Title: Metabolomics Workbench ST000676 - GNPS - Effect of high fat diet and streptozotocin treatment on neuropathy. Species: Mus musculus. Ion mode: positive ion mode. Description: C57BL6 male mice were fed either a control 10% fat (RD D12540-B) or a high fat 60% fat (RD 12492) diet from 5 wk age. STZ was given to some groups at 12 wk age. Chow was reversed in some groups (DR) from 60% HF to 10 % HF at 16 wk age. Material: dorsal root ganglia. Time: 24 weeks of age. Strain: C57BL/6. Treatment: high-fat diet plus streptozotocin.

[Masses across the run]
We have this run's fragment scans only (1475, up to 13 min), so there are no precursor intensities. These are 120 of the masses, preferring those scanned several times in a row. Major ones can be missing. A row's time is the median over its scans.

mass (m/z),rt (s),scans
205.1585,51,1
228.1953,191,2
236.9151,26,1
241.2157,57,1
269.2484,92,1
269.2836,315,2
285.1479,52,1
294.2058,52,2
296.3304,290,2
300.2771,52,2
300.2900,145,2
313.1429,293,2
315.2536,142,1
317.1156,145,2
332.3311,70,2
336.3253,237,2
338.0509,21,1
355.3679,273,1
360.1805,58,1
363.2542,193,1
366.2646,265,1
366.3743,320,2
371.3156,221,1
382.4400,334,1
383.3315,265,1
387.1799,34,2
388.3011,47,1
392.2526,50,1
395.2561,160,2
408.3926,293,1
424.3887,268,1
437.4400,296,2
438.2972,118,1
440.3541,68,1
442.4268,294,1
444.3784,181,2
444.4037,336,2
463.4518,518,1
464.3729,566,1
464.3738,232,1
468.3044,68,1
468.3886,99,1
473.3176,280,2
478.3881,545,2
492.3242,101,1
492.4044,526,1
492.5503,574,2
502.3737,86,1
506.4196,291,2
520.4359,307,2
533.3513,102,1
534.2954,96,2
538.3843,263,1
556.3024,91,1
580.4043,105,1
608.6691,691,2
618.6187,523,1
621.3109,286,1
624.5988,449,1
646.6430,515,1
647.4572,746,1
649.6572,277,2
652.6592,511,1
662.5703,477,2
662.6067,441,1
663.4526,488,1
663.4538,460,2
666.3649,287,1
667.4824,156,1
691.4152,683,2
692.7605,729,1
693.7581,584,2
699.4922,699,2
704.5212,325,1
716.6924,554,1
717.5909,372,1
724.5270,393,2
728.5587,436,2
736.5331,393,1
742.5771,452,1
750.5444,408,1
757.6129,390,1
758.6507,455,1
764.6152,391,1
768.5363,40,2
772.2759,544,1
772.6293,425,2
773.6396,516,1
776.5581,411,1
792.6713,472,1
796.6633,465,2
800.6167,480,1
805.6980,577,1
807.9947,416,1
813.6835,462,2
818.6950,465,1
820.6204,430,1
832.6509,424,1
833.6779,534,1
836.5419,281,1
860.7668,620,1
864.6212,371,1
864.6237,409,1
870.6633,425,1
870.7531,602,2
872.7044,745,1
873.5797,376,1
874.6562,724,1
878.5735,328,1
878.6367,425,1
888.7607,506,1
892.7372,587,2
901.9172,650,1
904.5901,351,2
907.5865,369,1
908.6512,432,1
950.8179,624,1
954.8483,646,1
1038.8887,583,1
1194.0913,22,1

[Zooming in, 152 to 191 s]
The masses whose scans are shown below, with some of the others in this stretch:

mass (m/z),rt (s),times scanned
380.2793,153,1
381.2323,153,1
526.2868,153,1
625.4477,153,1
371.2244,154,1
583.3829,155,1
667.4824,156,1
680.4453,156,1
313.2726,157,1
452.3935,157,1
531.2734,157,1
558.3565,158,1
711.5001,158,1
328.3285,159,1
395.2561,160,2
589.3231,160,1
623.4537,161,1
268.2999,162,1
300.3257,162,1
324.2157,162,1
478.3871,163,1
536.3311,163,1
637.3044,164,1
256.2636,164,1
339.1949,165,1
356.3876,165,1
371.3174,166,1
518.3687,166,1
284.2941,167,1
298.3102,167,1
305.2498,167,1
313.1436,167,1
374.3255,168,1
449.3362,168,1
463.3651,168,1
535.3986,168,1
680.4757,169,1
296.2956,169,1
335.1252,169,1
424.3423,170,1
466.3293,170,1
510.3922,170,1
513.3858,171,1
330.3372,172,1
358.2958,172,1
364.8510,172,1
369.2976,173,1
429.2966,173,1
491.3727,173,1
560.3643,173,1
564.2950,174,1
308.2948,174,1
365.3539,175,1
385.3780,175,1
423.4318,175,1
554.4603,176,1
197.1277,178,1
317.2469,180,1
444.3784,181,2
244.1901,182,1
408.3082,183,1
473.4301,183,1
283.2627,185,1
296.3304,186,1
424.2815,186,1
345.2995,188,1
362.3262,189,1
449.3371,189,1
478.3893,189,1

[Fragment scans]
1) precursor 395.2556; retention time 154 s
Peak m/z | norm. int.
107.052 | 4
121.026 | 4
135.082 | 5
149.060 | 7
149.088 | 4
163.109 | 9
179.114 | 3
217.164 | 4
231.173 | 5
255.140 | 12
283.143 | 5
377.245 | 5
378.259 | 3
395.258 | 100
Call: Neutral losses: H2O to 377.245.

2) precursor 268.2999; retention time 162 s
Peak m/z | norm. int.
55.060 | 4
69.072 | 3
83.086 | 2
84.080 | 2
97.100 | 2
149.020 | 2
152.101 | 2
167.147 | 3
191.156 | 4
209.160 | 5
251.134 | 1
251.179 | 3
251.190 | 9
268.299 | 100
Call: Best ion formula, uncertain: C18H38N+.

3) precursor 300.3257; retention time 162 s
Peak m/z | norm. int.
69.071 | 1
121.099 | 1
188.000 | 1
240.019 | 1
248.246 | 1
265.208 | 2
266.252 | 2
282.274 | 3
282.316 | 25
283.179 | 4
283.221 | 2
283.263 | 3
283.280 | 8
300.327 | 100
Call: Likely formula C19H41NO ([M+H]+, ion C19H42NO+).
Fragment ions:
m/z 300.327 C19H42NO+ (precursor)
m/z 282.316 C19H40N+ (loss of H2O)
m/z 69.071 C5H9+
Candidates for C19H41NO [M+H]+, with the chance of each:
CCCCCCCCCCCCCCCC(O)CN(C)C (in silico): 5%
1-aminononadecan-2-ol, CCCCCCCCCCCCCCCCCC(O)CN: 4%
18-(methylamino)octadecan-7-ol, CCCCCCC(O)CCCCCCCCCCCNC: 4%
something else: 87%

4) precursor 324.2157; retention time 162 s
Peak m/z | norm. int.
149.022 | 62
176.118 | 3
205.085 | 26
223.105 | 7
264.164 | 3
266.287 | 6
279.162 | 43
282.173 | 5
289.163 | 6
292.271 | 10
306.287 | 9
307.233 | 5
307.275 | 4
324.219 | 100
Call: Best ion formula, uncertain: C18H30NO4+. This scan alone may not settle the call.

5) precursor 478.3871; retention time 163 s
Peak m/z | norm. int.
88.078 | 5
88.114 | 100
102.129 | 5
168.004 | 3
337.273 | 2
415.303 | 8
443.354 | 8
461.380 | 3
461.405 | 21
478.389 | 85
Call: Composition C29H52NO4+; not identified further. This scan alone may not settle the call.

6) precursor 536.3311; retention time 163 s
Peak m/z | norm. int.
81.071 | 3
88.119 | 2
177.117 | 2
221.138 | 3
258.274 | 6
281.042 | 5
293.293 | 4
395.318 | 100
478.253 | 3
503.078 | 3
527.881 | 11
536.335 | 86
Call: Best ion formula, uncertain: C26H51NO8P+. Class: Glycerophospholipids. This scan alone may not settle the call.
Fragment ions:
m/z 536.335 C26H51NO8P+ (precursor)
m/z 395.318 C24H43O4+
m/z 281.042 C9H14O8P+

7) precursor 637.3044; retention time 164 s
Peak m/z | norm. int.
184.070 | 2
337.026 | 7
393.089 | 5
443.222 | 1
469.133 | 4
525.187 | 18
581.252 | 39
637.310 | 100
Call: Best ion formula, uncertain: C33H51O8P2+. This ion alone may not settle the call.

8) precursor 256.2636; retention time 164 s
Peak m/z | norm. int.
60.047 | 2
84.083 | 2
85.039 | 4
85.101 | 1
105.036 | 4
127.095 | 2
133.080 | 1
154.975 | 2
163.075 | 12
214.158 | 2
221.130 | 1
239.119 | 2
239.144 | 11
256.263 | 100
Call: Best ion formula, uncertain: C16H34NO+.

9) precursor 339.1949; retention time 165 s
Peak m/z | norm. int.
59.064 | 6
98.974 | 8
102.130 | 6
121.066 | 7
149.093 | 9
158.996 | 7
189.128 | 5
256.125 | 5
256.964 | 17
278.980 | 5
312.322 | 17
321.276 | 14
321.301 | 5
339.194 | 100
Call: Best ion formula, uncertain: C22H27O3+. The call may need more than this one scan.

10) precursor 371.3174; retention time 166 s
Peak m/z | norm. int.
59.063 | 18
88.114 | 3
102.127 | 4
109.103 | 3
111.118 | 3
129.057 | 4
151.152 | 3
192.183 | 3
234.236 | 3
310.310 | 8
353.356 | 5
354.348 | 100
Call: Best ion formula, uncertain: C22H43O4+. This scan alone may not settle the call. Much of the strong signal is not assigned to this ion.

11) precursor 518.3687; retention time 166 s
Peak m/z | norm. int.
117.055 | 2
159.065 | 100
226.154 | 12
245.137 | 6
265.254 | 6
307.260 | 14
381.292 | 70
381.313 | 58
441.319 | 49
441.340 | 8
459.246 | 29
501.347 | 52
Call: Composition C27H52NO8+; not identified further. This scan alone may not settle the call.

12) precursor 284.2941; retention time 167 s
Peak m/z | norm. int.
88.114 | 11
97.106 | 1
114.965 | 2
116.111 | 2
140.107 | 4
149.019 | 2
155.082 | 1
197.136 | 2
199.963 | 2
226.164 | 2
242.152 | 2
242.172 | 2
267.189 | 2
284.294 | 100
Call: Best ion formula, uncertain: C18H38NO+.

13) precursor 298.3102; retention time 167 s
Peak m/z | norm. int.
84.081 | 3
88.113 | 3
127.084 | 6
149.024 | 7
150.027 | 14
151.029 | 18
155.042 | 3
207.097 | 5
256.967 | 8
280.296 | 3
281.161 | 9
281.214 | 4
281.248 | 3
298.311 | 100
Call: Best ion formula, uncertain: C19H40NO+.

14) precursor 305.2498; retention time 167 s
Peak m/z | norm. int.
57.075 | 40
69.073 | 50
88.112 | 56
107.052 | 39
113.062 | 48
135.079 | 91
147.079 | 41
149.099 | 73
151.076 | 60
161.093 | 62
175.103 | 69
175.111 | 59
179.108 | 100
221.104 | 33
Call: Fragments with one fitting formula: 88.112 C5H14N+.

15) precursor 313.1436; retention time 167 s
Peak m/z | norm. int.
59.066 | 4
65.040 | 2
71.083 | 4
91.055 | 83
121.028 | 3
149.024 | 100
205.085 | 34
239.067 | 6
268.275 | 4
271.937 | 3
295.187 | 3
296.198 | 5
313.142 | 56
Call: [M+H]+ of C19H20O4; probably Benzyl butyl phthalate, CCCCOC(=O)c1ccccc1C(=O)OCc1ccccc1 or a near isomer. This scan alone may not settle the call.
Fragment ions:
m/z 313.142 C19H21O4+ (precursor)
m/z 149.024 C8H5O3+
m/z 91.055 C7H7+

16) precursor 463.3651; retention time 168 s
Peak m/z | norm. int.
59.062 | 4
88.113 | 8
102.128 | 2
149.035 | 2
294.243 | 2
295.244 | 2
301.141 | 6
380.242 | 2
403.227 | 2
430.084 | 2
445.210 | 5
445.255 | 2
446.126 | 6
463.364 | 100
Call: Fragments with one fitting formula: 102.128 C6H16N+, 88.113 C5H14N+.

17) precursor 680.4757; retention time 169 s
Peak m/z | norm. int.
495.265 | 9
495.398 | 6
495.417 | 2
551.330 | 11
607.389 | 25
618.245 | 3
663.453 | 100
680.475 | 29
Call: [M+NH4]+ of C42H63O4P; probably Tris(2,4-di-tert-butylphenyl)phosphate, CC(C)(C)c1ccc(OP(=O)(Oc2ccc(C(C)(C)C)cc2C(C)(C)C)Oc2ccc(C(C)(C)C)cc2C(C)(C)C)c(C(C)(C)C)c1 or a near isomer. Class: Organic phosphoric acids and derivatives.
Fragment ions:
m/z 680.475 C42H67NO4P+ (precursor)
m/z 663.453 C42H64O4P+ (loss of NH3)
m/z 607.389 C38H56O4P+ (loss of C4H11N)
m/z 551.330 C34H48O4P+
m/z 495.265 C30H40O4P+
Candidates for C42H63O4P [M+NH4]+, with the chance of each:
Tris(2,4-di-tert-butylphenyl)phosphate, CC(C)(C)c1ccc(OP(=O)(Oc2ccc(C(C)(C)C)cc2C(C)(C)C)Oc2ccc(C(C)(C)C)cc2C(C)(C)C)c(C(C)(C)C)c1: 36%
tris(3,5-ditert-butylphenyl) phosphate, CC(C)(C)c1cc(OP(=O)(Oc2cc(C(C)(C)C)cc(C(C)(C)C)c2)Oc2cc(C(C)(C)C)cc(C(C)(C)C)c2)cc(C(C)(C)C)c1: 4%
something else: 60%

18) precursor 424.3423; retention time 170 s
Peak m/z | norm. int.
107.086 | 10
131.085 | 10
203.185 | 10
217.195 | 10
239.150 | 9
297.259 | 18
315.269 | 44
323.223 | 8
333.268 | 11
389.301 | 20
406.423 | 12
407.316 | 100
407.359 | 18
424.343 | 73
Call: Likely formula C25H42O4 ([M+NH4]+, ion C25H46NO4+).
Fragment ions:
m/z 424.343 C25H46NO4+ (precursor)
m/z 407.316 C25H43O4+ (loss of NH3)
m/z 333.268 C21H35NO2+•
m/z 323.223 C19H31O4+
m/z 315.269 C22H35O+
m/z 297.259 C22H33+
m/z 217.195 C16H25+
m/z 131.085 C10H11+
m/z 107.086 C8H11+

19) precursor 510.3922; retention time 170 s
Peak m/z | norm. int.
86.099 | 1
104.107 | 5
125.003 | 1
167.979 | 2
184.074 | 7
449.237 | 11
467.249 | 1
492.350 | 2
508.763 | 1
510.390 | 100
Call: Composition C26H57NO6P+; not identified further.

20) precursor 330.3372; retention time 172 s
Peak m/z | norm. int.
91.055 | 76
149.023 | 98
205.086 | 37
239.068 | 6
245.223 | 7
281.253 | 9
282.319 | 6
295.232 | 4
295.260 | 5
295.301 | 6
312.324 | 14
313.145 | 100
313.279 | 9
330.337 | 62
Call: Best ion formula, uncertain: C20H44NO2+. Much of the strong signal is not assigned to this ion.

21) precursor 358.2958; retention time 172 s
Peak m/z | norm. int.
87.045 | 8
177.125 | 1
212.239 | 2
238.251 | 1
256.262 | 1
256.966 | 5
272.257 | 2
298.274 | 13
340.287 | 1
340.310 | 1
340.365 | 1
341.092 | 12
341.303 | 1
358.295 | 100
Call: Best ion formula, uncertain: C20H40NO4+. The call may need more than this one scan.

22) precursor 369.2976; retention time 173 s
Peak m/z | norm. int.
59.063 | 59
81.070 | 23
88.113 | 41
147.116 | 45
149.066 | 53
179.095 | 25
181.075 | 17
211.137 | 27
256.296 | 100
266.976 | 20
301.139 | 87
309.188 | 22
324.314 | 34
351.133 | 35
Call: Fragments with one fitting formula: 88.113 C5H14N+, 81.070 C6H9+.

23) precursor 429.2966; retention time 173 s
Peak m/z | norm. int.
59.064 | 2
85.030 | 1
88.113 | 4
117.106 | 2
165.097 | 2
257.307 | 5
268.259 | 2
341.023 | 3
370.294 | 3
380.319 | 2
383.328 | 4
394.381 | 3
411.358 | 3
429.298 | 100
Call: Appears at about the same time as scan 18, and together they fit one molecule, C25H42O4, as [M+NH4]+ there and [M+Na]+ here. That would make the ion C25H42NaO4+.

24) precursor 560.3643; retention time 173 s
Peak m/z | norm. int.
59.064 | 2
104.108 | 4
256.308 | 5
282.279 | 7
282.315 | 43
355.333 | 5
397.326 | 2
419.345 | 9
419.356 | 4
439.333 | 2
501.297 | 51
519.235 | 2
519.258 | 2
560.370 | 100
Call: Likely formula C27H56NO7P ([M+Na]+, ion C27H56NNaO7P+). Class: Glycerophospholipids. This scan alone may not settle the call.
Fragment ions:
m/z 560.370 C27H56NNaO7P+ (precursor)
m/z 501.297 C24H47NaO7P+ (loss of C3H9N)
m/z 282.315 C19H40N+
m/z 282.279 C18H36NO+
m/z 104.108 C5H14NO+

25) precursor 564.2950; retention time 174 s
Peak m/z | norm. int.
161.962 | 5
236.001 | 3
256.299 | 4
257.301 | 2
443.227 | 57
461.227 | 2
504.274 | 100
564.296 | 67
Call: Neutral losses: C2H4O2 to 504.274. Ranked ion formulas (unconfirmed): C28H47NNaO7S+, score 0.13.

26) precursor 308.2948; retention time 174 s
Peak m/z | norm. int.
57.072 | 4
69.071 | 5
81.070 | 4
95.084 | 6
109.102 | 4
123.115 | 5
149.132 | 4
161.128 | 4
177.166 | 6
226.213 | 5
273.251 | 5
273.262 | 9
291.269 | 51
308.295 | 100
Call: Composition C20H38NO+; not identified further. This scan alone may not settle the call.
Fragment ions:
m/z 308.295 C20H38NO+ (precursor)
m/z 291.269 C20H35O+ (loss of NH3)
m/z 149.132 C11H17+
m/z 109.102 C8H13+
m/z 81.070 C6H9+

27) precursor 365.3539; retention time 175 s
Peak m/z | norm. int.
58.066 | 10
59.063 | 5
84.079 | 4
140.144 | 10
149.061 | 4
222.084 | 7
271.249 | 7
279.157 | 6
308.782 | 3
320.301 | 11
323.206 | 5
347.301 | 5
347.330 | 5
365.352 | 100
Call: Fragments with one fitting formula: 140.144 C9H18N+, 58.066 C3H8N+.

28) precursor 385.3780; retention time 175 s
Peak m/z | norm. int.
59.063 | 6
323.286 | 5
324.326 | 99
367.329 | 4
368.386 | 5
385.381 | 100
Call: Ranked ion formulas (unconfirmed): C23H49N2O2+, score 0.69. If right, neutral C23H48N2O2, [M+H]+.

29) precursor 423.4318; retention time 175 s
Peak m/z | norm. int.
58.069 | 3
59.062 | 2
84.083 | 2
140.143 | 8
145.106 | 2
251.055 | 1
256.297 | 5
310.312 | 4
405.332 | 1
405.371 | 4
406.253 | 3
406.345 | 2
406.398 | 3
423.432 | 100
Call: Best ion formula, uncertain: C27H55N2O+. This scan alone may not settle the call.

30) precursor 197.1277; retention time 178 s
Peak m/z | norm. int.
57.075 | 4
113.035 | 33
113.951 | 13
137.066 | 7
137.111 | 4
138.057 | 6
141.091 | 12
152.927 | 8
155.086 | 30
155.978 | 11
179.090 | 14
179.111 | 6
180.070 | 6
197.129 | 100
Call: Best ion formula, uncertain: C10H17N2O2+.

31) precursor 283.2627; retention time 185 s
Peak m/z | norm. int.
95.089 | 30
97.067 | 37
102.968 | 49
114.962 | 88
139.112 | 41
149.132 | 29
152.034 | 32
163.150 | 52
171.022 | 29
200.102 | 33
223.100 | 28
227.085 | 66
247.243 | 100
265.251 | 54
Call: Composition C18H35O2+; not identified further.

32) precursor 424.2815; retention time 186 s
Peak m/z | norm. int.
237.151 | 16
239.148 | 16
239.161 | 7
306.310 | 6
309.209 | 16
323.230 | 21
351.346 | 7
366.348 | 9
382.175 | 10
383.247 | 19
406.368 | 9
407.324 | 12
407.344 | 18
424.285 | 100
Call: Best ion formula, uncertain: C27H38NO3+. This scan alone may not settle the call.

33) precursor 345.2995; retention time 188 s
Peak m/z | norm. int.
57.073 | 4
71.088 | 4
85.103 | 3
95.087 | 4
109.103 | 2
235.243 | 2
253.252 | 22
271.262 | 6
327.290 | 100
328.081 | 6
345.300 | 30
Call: Tentatively the lipid MG 17:0 (C20H40O4, [M+H]+).
Fragment ions:
m/z 345.300 C20H41O4+ (precursor)
m/z 327.290 C20H39O3+ (loss of H2O)
m/z 271.262 C17H35O2+ (loss of C3H6O2)
m/z 253.252 C17H33O+ (loss of C3H8O3)

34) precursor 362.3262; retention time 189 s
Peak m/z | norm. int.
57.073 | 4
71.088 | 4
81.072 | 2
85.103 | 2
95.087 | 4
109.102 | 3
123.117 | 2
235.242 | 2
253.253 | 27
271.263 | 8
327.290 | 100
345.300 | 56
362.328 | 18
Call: Comes out with scan 33, and together they fit one molecule, C20H40O4, as [M+H]+ there and [M+NH4]+ here. Likely the lipid MG 17:0 (C20H40O4, [M+NH4]+).
Fragment ions:
m/z 362.328 C20H44NO4+ (precursor)
m/z 345.300 C20H41O4+ (loss of NH3)
m/z 327.290 C20H39O3+ (loss of H2O + NH3)
m/z 271.263 C17H35O2+ (loss of C3H9NO2)
m/z 253.253 C17H33O+

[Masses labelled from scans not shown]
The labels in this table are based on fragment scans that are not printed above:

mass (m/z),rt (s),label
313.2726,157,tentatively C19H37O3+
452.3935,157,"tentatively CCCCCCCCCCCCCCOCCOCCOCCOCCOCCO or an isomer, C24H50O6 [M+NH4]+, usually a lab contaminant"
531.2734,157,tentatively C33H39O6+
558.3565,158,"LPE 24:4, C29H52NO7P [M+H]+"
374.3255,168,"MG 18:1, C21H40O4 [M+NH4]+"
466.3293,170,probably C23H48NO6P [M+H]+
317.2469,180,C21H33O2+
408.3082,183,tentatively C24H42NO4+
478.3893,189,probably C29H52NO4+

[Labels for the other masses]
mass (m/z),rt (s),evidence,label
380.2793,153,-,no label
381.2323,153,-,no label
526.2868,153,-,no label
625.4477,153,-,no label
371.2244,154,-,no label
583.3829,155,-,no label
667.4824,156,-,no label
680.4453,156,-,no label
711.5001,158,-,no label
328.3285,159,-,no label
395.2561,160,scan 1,no label
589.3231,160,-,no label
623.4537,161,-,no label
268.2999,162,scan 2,tentatively C18H38N+
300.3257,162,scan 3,probably C19H41NO [M+H]+
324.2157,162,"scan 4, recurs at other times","tentatively C18H30NO4+ (perhaps background, or a peak's tail)"
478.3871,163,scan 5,probably C29H52NO4+
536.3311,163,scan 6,tentatively C26H51NO8P+
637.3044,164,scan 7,tentatively C33H51O8P2+
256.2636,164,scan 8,tentatively C16H34NO+
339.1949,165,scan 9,tentatively C22H27O3+
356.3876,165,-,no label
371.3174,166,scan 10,tentatively C22H43O4+ (the spectrum may be mixed)
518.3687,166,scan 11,probably C27H52NO8+
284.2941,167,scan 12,tentatively C18H38NO+
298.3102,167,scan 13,tentatively C19H40NO+
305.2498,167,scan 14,no label
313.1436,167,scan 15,"likely Benzyl butyl phthalate or an isomer, C19H20O4 [M+H]+, usually a lab contaminant"
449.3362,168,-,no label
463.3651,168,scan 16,no label
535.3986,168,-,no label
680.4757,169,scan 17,"likely Tris(2,4-di-tert-butylphenyl)phosphate or an isomer, C42H63O4P [M+NH4]+, usually a lab contaminant"
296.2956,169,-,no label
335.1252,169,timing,"probably [M+Na]+ of the molecule that gives 313.1436 (likely Benzyl butyl phthalate or an isomer), usually a lab contaminant"
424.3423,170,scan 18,probably C25H42O4 [M+NH4]+
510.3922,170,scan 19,probably C26H57NO6P+
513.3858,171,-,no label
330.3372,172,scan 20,tentatively C20H44NO2+ (the spectrum may be mixed)
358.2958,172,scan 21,tentatively C20H40NO4+
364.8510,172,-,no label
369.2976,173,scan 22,no label
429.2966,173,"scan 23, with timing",probably [M+Na]+ of the molecule that gives 424.3423 (C25H42O4)
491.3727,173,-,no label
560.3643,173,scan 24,probably C27H56NO7P [M+Na]+
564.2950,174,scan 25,no label
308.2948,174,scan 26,probably C20H38NO+
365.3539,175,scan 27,no label
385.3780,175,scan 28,no label
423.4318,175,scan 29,tentatively C27H55N2O+
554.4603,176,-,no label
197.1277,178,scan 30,tentatively C10H17N2O2+
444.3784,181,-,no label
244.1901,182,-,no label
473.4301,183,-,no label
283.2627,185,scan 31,probably C18H35O2+
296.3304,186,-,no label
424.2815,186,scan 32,tentatively C27H38NO3+
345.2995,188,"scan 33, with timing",probably [M+H]+ of the molecule that gives 362.3262 (likely MG 17:0)
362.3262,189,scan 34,"likely MG 17:0, C20H40O4 [M+NH4]+"
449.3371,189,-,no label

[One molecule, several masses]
- At 167 s, 2 masses probably come from one molecule, likely Benzyl butyl phthalate or an isomer (C19H20O4), usually a lab contaminant: 313.1436 [M+H]+ and 335.1252 [M+Na]+.
- At 170 s, 2 masses probably come from one molecule, C25H42O4: 424.3423 [M+NH4]+ and 429.2966 [M+Na]+.
- At 189 s, 2 masses probably come from one molecule, likely MG 17:0 (C20H40O4): 362.3262 [M+NH4]+ and 345.2995 [M+H]+.